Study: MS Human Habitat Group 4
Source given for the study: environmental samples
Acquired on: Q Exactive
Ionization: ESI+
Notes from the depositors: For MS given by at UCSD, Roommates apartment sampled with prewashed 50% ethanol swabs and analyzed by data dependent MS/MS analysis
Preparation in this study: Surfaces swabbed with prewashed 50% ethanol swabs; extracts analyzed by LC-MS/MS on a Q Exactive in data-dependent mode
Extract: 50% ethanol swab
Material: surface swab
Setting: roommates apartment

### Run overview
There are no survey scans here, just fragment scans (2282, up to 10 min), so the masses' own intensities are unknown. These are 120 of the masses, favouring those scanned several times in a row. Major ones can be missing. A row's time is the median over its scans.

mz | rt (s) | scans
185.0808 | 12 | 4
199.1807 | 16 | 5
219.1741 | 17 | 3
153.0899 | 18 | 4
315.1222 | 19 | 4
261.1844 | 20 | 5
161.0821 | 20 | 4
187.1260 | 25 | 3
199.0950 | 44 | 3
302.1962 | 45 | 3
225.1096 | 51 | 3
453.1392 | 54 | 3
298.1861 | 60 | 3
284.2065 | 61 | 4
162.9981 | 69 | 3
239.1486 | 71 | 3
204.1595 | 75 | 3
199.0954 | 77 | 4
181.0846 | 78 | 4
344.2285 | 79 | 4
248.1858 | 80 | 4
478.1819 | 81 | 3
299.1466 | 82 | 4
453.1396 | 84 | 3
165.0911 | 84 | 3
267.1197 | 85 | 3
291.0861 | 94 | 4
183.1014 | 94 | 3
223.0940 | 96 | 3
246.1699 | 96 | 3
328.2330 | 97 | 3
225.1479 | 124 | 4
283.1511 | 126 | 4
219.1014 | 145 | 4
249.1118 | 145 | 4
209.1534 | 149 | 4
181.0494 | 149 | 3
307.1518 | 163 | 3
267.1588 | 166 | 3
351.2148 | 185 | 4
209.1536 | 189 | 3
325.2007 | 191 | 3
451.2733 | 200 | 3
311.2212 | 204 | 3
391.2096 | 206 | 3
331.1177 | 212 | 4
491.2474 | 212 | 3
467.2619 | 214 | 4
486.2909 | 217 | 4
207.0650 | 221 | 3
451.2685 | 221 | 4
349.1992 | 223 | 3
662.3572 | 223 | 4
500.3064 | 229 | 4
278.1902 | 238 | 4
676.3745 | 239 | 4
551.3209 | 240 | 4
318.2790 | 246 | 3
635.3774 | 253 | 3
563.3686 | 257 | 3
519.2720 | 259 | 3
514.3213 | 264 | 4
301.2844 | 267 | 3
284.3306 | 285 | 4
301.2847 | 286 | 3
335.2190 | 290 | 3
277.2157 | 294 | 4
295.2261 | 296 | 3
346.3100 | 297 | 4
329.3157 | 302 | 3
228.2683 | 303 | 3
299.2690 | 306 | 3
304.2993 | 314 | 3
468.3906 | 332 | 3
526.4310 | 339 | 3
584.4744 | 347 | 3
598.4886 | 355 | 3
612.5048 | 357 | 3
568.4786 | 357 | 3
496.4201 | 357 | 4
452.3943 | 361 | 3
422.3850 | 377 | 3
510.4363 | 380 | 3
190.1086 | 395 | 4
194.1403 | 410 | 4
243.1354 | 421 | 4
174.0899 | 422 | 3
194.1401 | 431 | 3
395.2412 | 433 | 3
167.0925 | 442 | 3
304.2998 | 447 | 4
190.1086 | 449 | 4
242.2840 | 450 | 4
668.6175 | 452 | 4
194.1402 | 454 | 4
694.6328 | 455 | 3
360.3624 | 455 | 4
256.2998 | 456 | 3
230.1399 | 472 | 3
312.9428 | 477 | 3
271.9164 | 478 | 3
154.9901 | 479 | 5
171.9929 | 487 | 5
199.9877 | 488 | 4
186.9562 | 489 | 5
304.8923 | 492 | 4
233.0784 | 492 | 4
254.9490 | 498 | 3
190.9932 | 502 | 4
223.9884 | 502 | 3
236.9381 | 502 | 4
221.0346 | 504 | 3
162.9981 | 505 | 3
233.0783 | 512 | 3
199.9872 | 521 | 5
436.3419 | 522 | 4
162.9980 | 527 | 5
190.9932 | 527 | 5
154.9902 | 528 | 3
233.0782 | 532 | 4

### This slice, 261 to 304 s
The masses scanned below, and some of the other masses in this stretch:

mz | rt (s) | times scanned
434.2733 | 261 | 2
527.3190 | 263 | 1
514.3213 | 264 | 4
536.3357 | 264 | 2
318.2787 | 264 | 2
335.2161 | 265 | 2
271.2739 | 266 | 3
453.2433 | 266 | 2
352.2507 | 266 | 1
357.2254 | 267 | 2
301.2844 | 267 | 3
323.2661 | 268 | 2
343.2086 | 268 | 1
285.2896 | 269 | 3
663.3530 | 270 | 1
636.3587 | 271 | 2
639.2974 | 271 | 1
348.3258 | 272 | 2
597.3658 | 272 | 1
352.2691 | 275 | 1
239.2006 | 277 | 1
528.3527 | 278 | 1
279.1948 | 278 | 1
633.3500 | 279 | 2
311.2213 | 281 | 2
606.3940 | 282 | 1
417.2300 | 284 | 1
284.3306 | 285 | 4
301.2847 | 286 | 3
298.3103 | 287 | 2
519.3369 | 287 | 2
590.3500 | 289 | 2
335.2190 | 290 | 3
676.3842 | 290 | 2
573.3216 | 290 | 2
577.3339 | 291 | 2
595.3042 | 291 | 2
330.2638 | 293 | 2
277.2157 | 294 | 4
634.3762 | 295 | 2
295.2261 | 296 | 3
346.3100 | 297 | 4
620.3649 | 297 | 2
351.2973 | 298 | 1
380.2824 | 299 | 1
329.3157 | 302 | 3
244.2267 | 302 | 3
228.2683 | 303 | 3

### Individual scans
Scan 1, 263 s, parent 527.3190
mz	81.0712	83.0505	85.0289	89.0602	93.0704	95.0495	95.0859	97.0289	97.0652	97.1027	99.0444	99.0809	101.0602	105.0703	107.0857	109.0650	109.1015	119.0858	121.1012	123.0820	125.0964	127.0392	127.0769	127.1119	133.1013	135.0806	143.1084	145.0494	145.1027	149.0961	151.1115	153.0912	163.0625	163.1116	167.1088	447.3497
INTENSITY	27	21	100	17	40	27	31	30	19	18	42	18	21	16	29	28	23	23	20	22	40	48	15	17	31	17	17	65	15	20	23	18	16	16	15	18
Small ions: 163.1116 C11H15O+, 153.0912 C9H13O2+, 151.1115 C10H15O+, 149.0961 C10H13O+, 135.0806 C9H11O+, 133.1013 C10H13+, 127.1119 C8H15O+, 127.0392 C6H7O3+, 125.0964 C8H13O+, 121.1012 C9H13+, 119.0858 C9H11+, 109.1015 C8H13+, 109.0650 C7H9O+, 107.0857 C8H11+, 105.0703 C8H9+, 101.0602 C5H9O2+, 99.0809 C6H11O+, 99.0444 C5H7O2+, 97.0652 C6H9O+, 97.0289 C5H5O2+, 95.0859 C7H11+, 95.0495 C6H7O+, 93.0704 C7H9+, 89.0602 C4H9O2+, 85.0289 C4H5O2+. Often a marker: 89.0602 (polyethylene glycol unit); isomers are possible. Tentative formulas, best first: C28H47O9+, score 0.19.

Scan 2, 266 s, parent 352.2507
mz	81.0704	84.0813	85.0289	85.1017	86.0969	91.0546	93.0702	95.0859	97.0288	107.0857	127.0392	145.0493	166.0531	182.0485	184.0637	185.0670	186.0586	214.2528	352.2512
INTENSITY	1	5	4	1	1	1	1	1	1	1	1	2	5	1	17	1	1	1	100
Composition C17H38NO4S+; not identified further. Estimated probability 0.99.
Peak formulas, by exact mass: 84.0813: C5H10N+; 85.0289: C4H5O2+; 85.1017: C6H13+; 86.0969: C5H12N+; 91.0546: C7H7+; 93.0702: C7H9+; 97.0288: C5H5O2+; 127.0392: C6H7O3+; 145.0493: C6H9O4+; 166.0531: C5H12NO3S+; 184.0637: C5H14NO4S+; 214.2528: C14H32N+; 352.2512: precursor

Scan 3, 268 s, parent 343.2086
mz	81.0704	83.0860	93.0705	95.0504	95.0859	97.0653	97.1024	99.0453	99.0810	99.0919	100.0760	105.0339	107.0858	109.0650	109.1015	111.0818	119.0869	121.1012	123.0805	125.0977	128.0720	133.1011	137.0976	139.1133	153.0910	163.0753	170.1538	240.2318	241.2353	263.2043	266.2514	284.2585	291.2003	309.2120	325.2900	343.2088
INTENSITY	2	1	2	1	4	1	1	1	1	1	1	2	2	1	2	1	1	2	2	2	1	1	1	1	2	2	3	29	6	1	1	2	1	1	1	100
Small ions: 170.1538 C10H20NO+, 123.0805 C8H11O+, 121.1012 C9H13+, 109.1015 C8H13+, 107.0858 C8H11+, 99.0919 C5H11N2+, 95.0859 C7H11+, 93.0705 C7H9+, 81.0704 C6H9+.

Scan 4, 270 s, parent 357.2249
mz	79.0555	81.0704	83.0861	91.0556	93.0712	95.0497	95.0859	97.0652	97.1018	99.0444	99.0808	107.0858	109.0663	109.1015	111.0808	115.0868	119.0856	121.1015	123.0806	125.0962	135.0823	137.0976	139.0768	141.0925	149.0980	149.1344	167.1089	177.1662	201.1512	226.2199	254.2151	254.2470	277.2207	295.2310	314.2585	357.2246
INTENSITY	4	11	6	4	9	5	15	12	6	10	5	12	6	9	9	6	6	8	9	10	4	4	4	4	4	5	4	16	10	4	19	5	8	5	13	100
Ion formula probably C17H34NaO6+. Another ion of the same compound would help confirm this.

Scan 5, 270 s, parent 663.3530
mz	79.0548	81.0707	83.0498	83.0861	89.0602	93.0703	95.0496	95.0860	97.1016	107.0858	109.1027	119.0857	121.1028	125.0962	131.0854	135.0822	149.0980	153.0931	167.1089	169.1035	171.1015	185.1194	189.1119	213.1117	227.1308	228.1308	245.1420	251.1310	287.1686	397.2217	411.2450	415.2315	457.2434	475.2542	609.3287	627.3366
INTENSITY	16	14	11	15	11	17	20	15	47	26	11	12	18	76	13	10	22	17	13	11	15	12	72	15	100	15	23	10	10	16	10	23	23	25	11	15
Small ions: 171.1015 C9H15O3+, 131.0854 C10H11+, 125.0962 C8H13O+, 119.0857 C9H11+, 107.0858 C8H11+, 97.1016 C7H13+, 95.0860 C7H11+, 95.0496 C6H7O+, 93.0703 C7H9+, 89.0602 C4H9O2+, 83.0861 C6H11+, 79.0548 C6H7+.

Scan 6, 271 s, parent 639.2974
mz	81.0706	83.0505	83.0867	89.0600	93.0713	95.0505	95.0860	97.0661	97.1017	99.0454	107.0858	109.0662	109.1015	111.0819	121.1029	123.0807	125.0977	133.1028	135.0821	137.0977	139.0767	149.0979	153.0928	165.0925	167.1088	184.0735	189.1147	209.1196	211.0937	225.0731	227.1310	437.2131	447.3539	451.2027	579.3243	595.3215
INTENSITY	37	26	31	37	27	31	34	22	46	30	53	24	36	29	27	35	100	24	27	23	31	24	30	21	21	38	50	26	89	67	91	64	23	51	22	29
Small ions: 123.0807 C8H11O+, 109.1015 C8H13+, 107.0858 C8H11+, 97.1017 C7H13+, 95.0860 C7H11+, 89.0600 C4H9O2+. Often a marker: 89.0600 (polyethylene glycol unit); isomers are possible.

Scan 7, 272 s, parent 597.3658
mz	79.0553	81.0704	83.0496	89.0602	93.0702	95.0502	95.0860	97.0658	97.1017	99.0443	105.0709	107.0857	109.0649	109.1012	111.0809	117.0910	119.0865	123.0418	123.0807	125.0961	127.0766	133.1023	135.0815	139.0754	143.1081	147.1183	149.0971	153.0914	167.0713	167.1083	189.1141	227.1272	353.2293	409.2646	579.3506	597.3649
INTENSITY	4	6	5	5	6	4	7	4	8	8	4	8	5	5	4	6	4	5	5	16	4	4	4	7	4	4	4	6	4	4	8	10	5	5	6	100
Small ions: 153.0914 C9H13O2+, 125.0961 C8H13O+, 123.0807 C8H11O+, 117.0910 C6H13O2+, 111.0809 C7H11O+, 109.1012 C8H13+, 109.0649 C7H9O+, 107.0857 C8H11+, 99.0443 C5H7O2+, 97.1017 C7H13+, 95.0860 C7H11+, 93.0702 C7H9+, 89.0602 C4H9O2+, 83.0496 C5H7O+, 81.0704 C6H9+. Often a marker: 89.0602 (polyethylene glycol unit); isomers are possible.

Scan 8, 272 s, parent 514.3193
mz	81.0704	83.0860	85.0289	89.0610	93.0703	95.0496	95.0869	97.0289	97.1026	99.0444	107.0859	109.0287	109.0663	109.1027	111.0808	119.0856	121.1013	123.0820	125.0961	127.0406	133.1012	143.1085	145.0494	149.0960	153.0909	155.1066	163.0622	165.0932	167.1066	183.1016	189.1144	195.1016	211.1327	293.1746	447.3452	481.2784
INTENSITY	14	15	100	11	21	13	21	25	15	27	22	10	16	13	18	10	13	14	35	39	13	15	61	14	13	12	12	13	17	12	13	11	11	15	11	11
Small ions: 155.1066 C9H15O2+, 149.0960 C10H13O+, 133.1012 C10H13+, 125.0961 C8H13O+, 121.1013 C9H13+, 119.0856 C9H11+, 111.0808 C7H11O+, 109.0287 C6H5O2+, 107.0859 C8H11+, 99.0444 C5H7O2+, 97.0289 C5H5O2+, 95.0496 C6H7O+, 93.0703 C7H9+, 85.0289 C4H5O2+, 83.0860 C6H11+, 81.0704 C6H9+.

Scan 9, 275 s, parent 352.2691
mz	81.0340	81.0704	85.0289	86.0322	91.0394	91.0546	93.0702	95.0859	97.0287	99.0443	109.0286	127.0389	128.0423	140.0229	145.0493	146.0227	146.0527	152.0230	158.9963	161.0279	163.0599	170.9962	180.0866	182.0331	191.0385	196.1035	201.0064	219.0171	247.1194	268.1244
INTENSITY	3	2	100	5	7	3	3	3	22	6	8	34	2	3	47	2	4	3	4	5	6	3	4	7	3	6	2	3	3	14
Tentatively 2-(hydroxymethyl)-6-undecoxyoxane-3,4,5-triol, CCCCCCCCCCCOC1OC(CO)C(O)C(O)C1O or a related isomer (C17H34O6, [M+NH4]+). Estimated probability 0.50.
Peak formulas, by exact mass: 85.0289: C4H5O2+; 91.0394: C3H7O3+; 97.0287: C5H5O2+; 99.0443: C5H7O2+; 109.0286: C6H5O2+; 127.0389: C6H7O3+; 145.0493: C6H9O4+; 163.0599: C6H11O5+
Chance of each structure for C17H34O6 [M+NH4]+: 2-(hydroxymethyl)-6-undecoxyoxane-3,4,5-triol, CCCCCCCCCCCOC1OC(CO)C(O)C(O)C1O, p=33%; something else, p=67%

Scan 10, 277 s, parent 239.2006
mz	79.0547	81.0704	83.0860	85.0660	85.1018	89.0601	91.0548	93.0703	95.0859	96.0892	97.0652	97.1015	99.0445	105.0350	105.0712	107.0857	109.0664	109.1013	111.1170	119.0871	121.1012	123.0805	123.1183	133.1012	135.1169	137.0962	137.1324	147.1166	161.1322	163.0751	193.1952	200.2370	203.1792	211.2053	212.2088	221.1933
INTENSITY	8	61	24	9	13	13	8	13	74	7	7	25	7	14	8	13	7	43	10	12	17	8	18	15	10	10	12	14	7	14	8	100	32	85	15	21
Composition C15H27O2+; not identified further. Estimated probability 1.00.
Peak formulas, by exact mass: 79.0547: C6H7+; 81.0704: C6H9+; 83.0860: C6H11+; 85.1018: C6H13+; 91.0548: C7H7+; 93.0703: C7H9+; 95.0859: C7H11+; 97.0652: C6H9O+; 97.1015: C7H13+; 99.0445: C5H7O2+; 107.0857: C8H11+; 109.1013: C8H13+; 111.1170: C8H15+; 121.1012: C9H13+; 123.0805: C8H11O+; 135.1169: C10H15+; 137.0962: C9H13O+; 137.1324: C10H17+; 161.1322: C12H17+; 193.1952: C14H25+ (CH2O2 lost); 203.1792: C15H23+ (2 H2O lost); 211.2053: C14H27O+ (CO lost)

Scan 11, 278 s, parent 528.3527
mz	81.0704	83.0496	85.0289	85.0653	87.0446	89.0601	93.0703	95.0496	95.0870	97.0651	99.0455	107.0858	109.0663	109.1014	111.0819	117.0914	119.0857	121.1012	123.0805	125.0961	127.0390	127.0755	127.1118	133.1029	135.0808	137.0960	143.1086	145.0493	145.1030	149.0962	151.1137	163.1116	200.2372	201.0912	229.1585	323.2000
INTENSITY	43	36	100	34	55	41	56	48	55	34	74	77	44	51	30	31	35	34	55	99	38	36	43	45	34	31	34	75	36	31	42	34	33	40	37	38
Small ions: 163.1116 C11H15O+, 149.0962 C10H13O+, 137.0960 C9H13O+, 135.0808 C9H11O+, 127.1118 C8H15O+, 127.0755 C7H11O2+, 127.0390 C6H7O3+, 125.0961 C8H13O+, 123.0805 C8H11O+, 121.1012 C9H13+, 119.0857 C9H11+, 117.0914 C6H13O2+, 109.1014 C8H13+, 107.0858 C8H11+, 97.0651 C6H9O+, 95.0496 C6H7O+, 93.0703 C7H9+, 89.0601 C4H9O2+, 87.0446 C4H7O2+, 85.0653 C5H9O+, 85.0289 C4H5O2+, 83.0496 C5H7O+, 81.0704 C6H9+. Often a marker: 89.0601 (polyethylene glycol unit); isomers are possible. Tentative formulas, best first: C28H50NO8+, score 0.43.

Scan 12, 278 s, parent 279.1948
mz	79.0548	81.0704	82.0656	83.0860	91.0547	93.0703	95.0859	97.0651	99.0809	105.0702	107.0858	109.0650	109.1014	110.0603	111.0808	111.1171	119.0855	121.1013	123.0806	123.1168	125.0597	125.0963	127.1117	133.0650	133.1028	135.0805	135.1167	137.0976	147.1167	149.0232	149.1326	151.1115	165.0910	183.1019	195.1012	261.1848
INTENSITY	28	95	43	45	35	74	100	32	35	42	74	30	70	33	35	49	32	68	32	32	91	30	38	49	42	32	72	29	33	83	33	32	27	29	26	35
Losses from the precursor: H2O to 261.1848. Small ions: 151.1115 C10H15O+, 149.1326 C11H17+, 147.1167 C11H15+, 135.1167 C10H15+, 135.0805 C9H11O+, 127.1117 C8H15O+, 125.0963 C8H13O+, 125.0597 C7H9O2+, 123.1168 C9H15+, 123.0806 C8H11O+, 121.1013 C9H13+, 119.0855 C9H11+, 111.1171 C8H15+, 111.0808 C7H11O+, 109.1014 C8H13+, 109.0650 C7H9O+, 107.0858 C8H11+, 105.0702 C8H9+, 99.0809 C6H11O+, 97.0651 C6H9O+, 95.0859 C7H11+, 93.0703 C7H9+, 91.0547 C7H7+, 83.0860 C6H11+, 81.0704 C6H9+, 79.0548 C6H7+. Often a marker: 91.0547 (benzyl or tropylium); isomers are possible.

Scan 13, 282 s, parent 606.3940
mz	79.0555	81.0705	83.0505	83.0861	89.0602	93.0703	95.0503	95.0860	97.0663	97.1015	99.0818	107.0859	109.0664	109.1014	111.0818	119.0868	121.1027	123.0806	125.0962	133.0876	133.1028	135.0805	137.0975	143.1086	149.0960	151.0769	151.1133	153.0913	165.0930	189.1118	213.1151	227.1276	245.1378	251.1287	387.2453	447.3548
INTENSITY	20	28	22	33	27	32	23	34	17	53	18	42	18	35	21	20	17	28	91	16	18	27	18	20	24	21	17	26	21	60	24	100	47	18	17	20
Small ions: 153.0913 C9H13O2+, 149.0960 C10H13O+, 135.0805 C9H11O+, 125.0962 C8H13O+, 123.0806 C8H11O+, 109.1014 C8H13+, 107.0859 C8H11+, 97.1015 C7H13+, 95.0860 C7H11+, 93.0703 C7H9+, 89.0602 C4H9O2+, 83.0861 C6H11+. Often a marker: 89.0602 (polyethylene glycol unit); isomers are possible.

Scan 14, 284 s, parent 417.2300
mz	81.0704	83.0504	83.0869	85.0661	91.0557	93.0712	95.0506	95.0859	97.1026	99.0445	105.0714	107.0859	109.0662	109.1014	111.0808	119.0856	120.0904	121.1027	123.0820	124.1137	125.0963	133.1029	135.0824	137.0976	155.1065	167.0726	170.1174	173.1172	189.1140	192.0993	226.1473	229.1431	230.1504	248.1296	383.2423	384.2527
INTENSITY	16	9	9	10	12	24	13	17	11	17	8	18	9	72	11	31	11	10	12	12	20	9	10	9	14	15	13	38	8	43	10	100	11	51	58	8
Losses from the precursor: H2S to 383.2423. Small ions: 173.1172 C9H17O3+, 170.1174 C9H16NO2+, 155.1065 C9H15O2+, 125.0963 C8H13O+, 119.0856 C9H11+, 111.0808 C7H11O+, 109.1014 C8H13+, 107.0859 C8H11+, 99.0445 C5H7O2+, 95.0859 C7H11+, 81.0704 C6H9+.

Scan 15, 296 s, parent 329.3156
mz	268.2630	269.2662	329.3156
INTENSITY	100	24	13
Tentatively N,N-dimethyl-3-(tetradecanoylamino)propan-1-amine oxide, CCCCCCCCCCCCCC(=O)NCCC[N+](C)(C)[O-] or a related isomer (C19H40N2O2, [M+H]+). Estimated probability 0.62.
Peak formulas, by exact mass: 268.2630: C17H34NO+ (C2H7NO lost); 329.3156: precursor

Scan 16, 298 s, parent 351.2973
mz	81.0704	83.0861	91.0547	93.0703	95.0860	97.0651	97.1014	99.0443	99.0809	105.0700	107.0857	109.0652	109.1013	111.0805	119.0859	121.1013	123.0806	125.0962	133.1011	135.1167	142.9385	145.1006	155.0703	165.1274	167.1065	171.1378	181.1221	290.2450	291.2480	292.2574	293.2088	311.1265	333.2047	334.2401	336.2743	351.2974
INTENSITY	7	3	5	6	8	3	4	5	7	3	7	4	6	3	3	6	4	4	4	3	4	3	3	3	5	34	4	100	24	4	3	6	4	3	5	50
Elutes with scan 15, and the two masses fit one molecule, C19H40N2O2, as [M+H]+ there and [M+Na]+ here. Tentatively N,N-dimethyl-3-(tetradecanoylamino)propan-1-amine oxide, CCCCCCCCCCCCCC(=O)NCCC[N+](C)(C)[O-] or a related isomer (C19H40N2O2, [M+Na]+). Another ion of the same compound would help confirm this. Estimated probability 0.63.
Peak formulas, by exact mass: 81.0704: C6H9+; 91.0547: C7H7+; 93.0703: C7H9+; 95.0860: C7H11+; 99.0443: C5H7O2+; 99.0809: C6H11O+; 107.0857: C8H11+; 109.0652: C7H9O+; 109.1013: C8H13+; 121.1013: C9H13+; 123.0806: C8H11O+; 125.0962: C8H13O+; 133.1011: C10H13+; 167.1065: C10H15O2+; 171.1378: C10H19O2+; 181.1221: C11H17O2+; 290.2450: C17H33NNaO+ (C2H7NO lost); 351.2974: precursor

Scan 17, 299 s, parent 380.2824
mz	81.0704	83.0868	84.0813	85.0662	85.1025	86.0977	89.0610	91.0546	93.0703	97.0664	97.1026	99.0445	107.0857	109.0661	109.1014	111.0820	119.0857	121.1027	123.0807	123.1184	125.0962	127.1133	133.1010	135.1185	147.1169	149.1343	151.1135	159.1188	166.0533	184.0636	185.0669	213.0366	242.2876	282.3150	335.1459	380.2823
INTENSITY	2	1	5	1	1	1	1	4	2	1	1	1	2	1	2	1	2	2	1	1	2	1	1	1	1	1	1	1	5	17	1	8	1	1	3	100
Small ions: 147.1169 C11H15+, 133.1010 C10H13+, 125.0962 C8H13O+, 123.0807 C8H11O+, 119.0857 C9H11+, 109.1014 C8H13+, 107.0857 C8H11+, 99.0445 C5H7O2+, 93.0703 C7H9+, 91.0546 C7H7+, 84.0813 C5H10N+, 81.0704 C6H9+. Often a marker: 91.0546 (benzyl or tropylium), 84.0813 (lysine or pipecolate immonium); isomers are possible.

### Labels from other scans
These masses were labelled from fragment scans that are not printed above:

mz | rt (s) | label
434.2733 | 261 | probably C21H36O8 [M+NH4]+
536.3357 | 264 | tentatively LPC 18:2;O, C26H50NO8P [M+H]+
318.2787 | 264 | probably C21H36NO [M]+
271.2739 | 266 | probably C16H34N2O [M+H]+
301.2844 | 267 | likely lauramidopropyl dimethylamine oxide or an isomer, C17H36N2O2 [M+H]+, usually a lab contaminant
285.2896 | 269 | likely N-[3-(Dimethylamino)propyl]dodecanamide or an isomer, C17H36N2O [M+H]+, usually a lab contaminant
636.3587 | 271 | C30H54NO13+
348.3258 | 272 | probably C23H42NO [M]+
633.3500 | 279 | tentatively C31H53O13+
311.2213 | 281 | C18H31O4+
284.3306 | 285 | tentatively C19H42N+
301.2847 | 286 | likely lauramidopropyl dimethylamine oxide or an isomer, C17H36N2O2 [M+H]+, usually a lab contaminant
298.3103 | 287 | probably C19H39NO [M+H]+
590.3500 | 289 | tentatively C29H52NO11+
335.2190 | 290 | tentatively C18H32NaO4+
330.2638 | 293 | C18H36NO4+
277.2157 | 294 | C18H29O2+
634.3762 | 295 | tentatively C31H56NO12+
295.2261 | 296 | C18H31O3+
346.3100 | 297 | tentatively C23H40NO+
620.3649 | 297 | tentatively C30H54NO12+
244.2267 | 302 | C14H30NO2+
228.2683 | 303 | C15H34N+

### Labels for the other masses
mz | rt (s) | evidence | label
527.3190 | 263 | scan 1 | unknown
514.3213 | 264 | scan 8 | unknown
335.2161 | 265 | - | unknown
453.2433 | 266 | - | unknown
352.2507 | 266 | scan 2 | C17H38NO4S+
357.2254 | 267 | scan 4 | tentatively C17H34NaO6+
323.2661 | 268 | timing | probably [M+Na]+ of the molecule that gives 301.2844 (likely lauramidopropyl dimethylamine oxide or an isomer), usually a lab contaminant
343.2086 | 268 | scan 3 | unknown
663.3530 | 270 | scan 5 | unknown
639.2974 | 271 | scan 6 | unknown
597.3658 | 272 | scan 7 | unknown
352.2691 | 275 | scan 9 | tentatively 2-(hydroxymethyl)-6-undecoxyoxane-3,4,5-triol or an isomer, C17H34O6 [M+NH4]+, usually a lab contaminant
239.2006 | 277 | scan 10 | C15H27O2+
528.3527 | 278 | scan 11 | unknown
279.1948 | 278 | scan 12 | unknown
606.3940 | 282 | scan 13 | unknown
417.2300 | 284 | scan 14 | unknown
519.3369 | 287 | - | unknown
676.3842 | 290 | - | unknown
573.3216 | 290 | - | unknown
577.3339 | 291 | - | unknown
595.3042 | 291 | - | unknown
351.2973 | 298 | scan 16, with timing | probably [M+Na]+ of the molecule that gives 329.3157 (C19H40N2O2), usually a lab contaminant
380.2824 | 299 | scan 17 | unknown
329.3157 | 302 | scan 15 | tentatively N,N-dimethyl-3-(tetradecanoylamino)propan-1-amine oxide or an isomer, C19H40N2O2 [M+H]+, usually a lab contaminant

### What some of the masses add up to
- At 267 s, 2 masses probably come from one molecule, likely lauramidopropyl dimethylamine oxide or an isomer (C17H36N2O2), usually a lab contaminant: 301.2844 [M+H]+ and 323.2661 [M+Na]+.
- At 302 s, 2 masses probably come from one molecule, tentatively N,N-dimethyl-3-(tetradecanoylamino)propan-1-amine oxide or an isomer (C19H40N2O2), usually a lab contaminant: 329.3157 [M+H]+ and 351.2973 [M+Na]+.